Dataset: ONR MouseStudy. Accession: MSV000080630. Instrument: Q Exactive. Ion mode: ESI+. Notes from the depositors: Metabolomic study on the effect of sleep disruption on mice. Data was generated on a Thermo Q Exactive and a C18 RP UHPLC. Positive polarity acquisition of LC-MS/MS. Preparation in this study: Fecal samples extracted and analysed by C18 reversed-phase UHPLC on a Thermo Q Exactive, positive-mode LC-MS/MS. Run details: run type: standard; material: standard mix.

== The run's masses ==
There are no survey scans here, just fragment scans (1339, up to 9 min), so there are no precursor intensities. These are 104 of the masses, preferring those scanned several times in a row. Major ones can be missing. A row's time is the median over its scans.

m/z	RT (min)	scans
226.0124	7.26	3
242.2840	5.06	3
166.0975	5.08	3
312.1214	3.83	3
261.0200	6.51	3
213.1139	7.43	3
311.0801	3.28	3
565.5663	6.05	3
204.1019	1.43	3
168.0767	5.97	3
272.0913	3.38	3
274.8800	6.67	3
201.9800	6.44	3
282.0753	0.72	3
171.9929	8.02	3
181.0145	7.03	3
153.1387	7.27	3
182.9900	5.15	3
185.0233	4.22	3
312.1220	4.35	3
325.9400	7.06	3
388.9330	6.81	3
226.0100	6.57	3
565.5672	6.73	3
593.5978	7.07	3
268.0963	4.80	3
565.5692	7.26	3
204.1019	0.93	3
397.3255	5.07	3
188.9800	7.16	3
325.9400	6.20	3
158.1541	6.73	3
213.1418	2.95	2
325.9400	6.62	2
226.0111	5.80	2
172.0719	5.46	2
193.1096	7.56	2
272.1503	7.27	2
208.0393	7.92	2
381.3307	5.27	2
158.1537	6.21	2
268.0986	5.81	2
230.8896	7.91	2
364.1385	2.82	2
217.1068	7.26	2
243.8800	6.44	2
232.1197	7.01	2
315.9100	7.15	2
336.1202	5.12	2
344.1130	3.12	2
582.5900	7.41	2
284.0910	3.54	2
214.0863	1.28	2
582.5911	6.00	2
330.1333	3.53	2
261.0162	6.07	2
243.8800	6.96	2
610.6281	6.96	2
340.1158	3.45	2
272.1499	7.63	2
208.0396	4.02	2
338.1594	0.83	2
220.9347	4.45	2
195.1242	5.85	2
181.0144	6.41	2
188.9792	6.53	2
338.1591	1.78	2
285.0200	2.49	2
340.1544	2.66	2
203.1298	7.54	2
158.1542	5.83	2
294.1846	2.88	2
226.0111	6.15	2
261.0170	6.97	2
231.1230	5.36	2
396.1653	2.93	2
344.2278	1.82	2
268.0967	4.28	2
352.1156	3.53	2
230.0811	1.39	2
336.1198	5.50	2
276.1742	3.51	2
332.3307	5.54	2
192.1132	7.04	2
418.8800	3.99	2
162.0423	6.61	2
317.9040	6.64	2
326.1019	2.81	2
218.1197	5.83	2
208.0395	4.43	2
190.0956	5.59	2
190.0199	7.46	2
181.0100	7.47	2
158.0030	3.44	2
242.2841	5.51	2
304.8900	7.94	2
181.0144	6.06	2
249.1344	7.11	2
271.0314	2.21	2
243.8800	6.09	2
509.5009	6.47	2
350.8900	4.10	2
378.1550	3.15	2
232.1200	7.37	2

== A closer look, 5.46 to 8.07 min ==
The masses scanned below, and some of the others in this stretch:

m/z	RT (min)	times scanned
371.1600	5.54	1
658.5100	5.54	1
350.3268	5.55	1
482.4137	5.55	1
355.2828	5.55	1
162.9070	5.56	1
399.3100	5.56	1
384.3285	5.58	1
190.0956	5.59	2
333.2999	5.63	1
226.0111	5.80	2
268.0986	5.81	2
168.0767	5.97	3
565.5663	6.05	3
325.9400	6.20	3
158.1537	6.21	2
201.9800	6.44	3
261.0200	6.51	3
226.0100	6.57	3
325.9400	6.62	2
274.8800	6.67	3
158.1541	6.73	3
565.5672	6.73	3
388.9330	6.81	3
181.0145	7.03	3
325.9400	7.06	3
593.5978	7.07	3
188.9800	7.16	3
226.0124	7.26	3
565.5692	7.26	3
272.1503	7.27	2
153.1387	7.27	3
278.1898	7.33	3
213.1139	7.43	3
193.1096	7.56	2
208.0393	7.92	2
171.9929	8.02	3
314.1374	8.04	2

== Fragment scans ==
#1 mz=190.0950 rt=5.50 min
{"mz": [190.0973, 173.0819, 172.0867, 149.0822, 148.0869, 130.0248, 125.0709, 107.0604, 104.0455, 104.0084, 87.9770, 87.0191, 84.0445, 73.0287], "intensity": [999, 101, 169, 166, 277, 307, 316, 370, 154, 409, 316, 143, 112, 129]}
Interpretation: Low-mass fragments fit 107.0604 C6H7N2+, 84.0445 C4H6NO+. Possible markers: 84.0445 (glutamate or glutamine fragment).

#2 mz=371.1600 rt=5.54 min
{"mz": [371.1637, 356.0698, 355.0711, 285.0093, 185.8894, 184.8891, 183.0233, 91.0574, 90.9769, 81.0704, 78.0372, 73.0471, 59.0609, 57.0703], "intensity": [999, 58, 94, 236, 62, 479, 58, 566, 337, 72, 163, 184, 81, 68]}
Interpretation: Likely metal adduct ion. This scan alone may not settle the call. Confidence 0.69.

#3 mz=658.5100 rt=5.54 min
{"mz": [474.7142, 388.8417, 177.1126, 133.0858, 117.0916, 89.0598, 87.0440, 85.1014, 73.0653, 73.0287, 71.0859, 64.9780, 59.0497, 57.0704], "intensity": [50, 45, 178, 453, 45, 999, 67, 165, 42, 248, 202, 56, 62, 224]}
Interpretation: Tentatively C13-Alcohol-10-ethoxylate, CCCCCCCCCCCCCOCCOCCOCCOCCOCCOCCOCCOCCOCCOCCO or a related isomer (C33H68O11, [M+NH4]+). Confidence 0.51. Likely class: Organooxygen compounds.
Assigned peaks: 57.0704 C4H9+; 59.0497 C3H7O+; 71.0859 C5H11+; 73.0287 C3H5O2+; 73.0653 C4H9O+; 85.1014 C6H13+; 87.0440 C4H7O2+; 89.0598 C4H9O2+; 117.0916 C6H13O2+; 133.0858 C6H13O3+; 177.1126 C8H17O4+

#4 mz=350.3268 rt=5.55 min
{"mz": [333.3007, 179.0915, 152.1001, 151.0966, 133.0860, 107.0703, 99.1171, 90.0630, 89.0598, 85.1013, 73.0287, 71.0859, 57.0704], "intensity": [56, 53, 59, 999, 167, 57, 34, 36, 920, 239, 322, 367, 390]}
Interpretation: Tentatively 2-[2-(2-tridecoxyethoxy)ethoxy]ethanol, CCCCCCCCCCCCCOCCOCCOCCO or a related isomer (C19H40O4, [M+NH4]+). Confidence 0.58.
Assigned peaks: 57.0704 C4H9+; 71.0859 C5H11+; 73.0287 C3H5O2+; 85.1013 C6H13+; 107.0703 C4H11O3+; 151.0966 C6H15O4+ (C13H29N lost); 333.3007 C19H41O4+ (NH3 lost)

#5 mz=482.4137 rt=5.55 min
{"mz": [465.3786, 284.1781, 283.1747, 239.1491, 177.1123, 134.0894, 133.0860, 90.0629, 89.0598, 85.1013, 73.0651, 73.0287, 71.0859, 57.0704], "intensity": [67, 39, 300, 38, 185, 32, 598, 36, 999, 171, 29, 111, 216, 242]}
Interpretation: Low-mass fragments fit 89.0598 C4H9O2+, 85.1013 C6H13+, 73.0287 C3H5O2+, 71.0859 C5H11+, 57.0704 C4H9+. Possible markers: 89.0598 (polyethylene glycol unit).

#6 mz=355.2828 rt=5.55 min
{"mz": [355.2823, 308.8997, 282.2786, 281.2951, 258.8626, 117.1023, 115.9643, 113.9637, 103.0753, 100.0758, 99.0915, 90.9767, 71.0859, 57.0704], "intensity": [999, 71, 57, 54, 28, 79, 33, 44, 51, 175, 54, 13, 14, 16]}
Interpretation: Elutes with scan 4, and together they fit one molecule, C19H40O4, as [M+NH4]+ there and [M+Na]+ here. Without that clue: The ion is C21H39O4+. This scan alone may not settle the call.

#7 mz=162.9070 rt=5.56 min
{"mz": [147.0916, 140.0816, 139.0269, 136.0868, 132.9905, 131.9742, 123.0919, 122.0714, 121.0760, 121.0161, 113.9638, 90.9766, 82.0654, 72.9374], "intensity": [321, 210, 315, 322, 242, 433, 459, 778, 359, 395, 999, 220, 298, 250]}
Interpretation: Not annotated.

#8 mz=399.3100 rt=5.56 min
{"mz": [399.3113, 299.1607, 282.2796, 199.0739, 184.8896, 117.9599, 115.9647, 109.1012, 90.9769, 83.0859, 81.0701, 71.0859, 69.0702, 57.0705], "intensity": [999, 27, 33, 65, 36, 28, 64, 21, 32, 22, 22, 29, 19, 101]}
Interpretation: Tentative composition C21H44NaO5+. This ion alone may not settle the call.

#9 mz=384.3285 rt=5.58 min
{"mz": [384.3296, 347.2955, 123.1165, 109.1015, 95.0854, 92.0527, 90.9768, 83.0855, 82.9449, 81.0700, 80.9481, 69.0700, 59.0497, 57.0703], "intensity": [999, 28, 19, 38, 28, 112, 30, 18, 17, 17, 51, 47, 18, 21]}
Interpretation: Low-mass fragments fit 123.1165 C9H15+, 109.1015 C8H13+, 95.0854 C7H11+, 83.0855 C6H11+, 81.0700 C6H9+, 69.0700 C5H9+, 59.0497 C3H7O+, 57.0703 C4H9+.

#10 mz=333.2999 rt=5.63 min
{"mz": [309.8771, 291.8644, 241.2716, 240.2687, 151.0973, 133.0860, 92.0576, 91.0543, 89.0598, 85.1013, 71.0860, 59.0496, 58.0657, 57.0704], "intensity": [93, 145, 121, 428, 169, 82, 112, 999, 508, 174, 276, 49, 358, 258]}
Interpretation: Comes out with scan 4, and together they fit one molecule, C19H40O4, as [M+NH4]+ there and [M+H]+ here. Tentatively 2-[2-(2-tridecoxyethoxy)ethoxy]ethanol, CCCCCCCCCCCCCOCCOCCOCCO or a related isomer (C19H40O4, [M+H]+). Confidence 0.54.
Assigned peaks: 57.0704 C4H9+; 59.0496 C3H7O+; 71.0860 C5H11+; 85.1013 C6H13+; 91.0543 C7H7+; 151.0973 C6H15O4+ (C13H26 lost)

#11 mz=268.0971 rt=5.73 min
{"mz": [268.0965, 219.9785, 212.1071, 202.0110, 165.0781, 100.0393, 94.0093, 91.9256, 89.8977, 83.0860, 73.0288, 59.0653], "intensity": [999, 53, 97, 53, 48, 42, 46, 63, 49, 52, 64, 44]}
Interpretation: Tentative composition C16H14NO3+.

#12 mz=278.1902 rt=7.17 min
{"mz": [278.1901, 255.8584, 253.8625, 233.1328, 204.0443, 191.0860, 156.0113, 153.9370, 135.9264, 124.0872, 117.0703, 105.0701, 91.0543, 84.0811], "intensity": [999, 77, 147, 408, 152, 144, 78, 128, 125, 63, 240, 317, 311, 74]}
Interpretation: The ion is C20H24N+. Confidence 1.00.
Assigned peaks: 84.0811 C5H10N+ (C15H14 lost); 91.0543 C7H7+ (C13H17N lost); 105.0701 C8H9+ (C12H15N lost); 117.0703 C9H9+ (C11H15N lost); 191.0860 C15H11+ (C5H13N lost); 233.1328 C18H17+ (C2H7N lost); 278.1901 precursor

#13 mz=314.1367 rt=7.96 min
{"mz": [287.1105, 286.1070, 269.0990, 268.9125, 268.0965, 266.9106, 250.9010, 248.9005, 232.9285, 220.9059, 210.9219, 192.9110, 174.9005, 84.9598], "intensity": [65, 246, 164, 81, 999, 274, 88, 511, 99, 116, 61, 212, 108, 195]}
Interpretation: Tentatively Coumarin 314, CCOC(=O)c1cc2cc3c4c(c2oc1=O)CCCN4CCC3 or a related isomer (C18H19NO4, [M+H]+). Some main peaks are unassigned, so the spectrum may be mixed.

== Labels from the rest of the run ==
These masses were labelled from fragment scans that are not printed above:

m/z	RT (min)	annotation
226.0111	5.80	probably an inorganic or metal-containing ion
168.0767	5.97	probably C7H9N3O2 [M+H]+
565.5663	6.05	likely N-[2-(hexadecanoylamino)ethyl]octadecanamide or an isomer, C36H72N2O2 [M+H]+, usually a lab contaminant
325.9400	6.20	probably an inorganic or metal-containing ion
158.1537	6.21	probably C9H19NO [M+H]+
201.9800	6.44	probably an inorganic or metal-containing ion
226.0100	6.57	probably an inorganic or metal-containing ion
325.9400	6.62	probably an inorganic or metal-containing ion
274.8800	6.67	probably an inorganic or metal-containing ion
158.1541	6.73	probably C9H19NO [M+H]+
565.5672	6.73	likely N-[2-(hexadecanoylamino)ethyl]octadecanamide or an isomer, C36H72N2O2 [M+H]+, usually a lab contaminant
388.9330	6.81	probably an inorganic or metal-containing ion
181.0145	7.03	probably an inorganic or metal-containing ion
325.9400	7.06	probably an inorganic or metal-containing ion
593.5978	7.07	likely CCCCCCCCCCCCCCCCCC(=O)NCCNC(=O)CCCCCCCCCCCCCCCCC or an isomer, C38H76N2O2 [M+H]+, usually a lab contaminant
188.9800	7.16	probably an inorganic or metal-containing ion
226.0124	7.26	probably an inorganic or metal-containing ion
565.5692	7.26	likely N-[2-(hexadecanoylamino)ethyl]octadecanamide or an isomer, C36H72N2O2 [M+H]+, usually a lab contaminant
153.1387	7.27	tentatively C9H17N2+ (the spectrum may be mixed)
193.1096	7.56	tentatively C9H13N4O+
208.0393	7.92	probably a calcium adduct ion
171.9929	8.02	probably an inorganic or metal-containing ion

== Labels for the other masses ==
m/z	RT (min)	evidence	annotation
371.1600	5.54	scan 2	probably a metal adduct ion
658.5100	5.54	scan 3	tentatively C13-Alcohol-10-ethoxylate or an isomer, C33H68O11 [M+NH4]+, usually a lab contaminant
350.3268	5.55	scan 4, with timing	probably [M+NH4]+ of the molecule that gives 333.2999 (tentatively 2-[2-(2-tridecoxyethoxy)ethoxy]ethanol or an isomer), usually a lab contaminant
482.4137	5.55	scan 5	unlabelled
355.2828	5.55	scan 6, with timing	probably C21H39O4+, though it may just be [M+Na]+ of the molecule that gives 333.2999 (tentatively 2-[2-(2-tridecoxyethoxy)ethoxy]ethanol or an isomer), usually a lab contaminant
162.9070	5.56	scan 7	unlabelled
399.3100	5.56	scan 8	tentatively C21H44NaO5+
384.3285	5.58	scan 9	unlabelled
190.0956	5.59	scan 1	unlabelled
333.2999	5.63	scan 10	tentatively 2-[2-(2-tridecoxyethoxy)ethoxy]ethanol or an isomer, C19H40O4 [M+H]+, usually a lab contaminant
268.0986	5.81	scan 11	tentatively C16H14NO3+
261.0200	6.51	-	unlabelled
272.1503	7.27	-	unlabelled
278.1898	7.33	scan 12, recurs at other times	C20H24N+ (perhaps background, or a peak's tail)
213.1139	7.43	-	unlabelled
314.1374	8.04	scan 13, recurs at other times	tentatively Coumarin 314 or an isomer, C18H19NO4 [M+H]+ (the spectrum may be mixed), usually a lab contaminant (perhaps background, or a peak's tail)

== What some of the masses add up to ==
- At 5.63 min, 2 masses probably come from one molecule, tentatively 2-[2-(2-tridecoxyethoxy)ethoxy]ethanol or an isomer (C19H40O4), usually a lab contaminant: 333.2999 [M+H]+ and 350.3268 [M+NH4]+.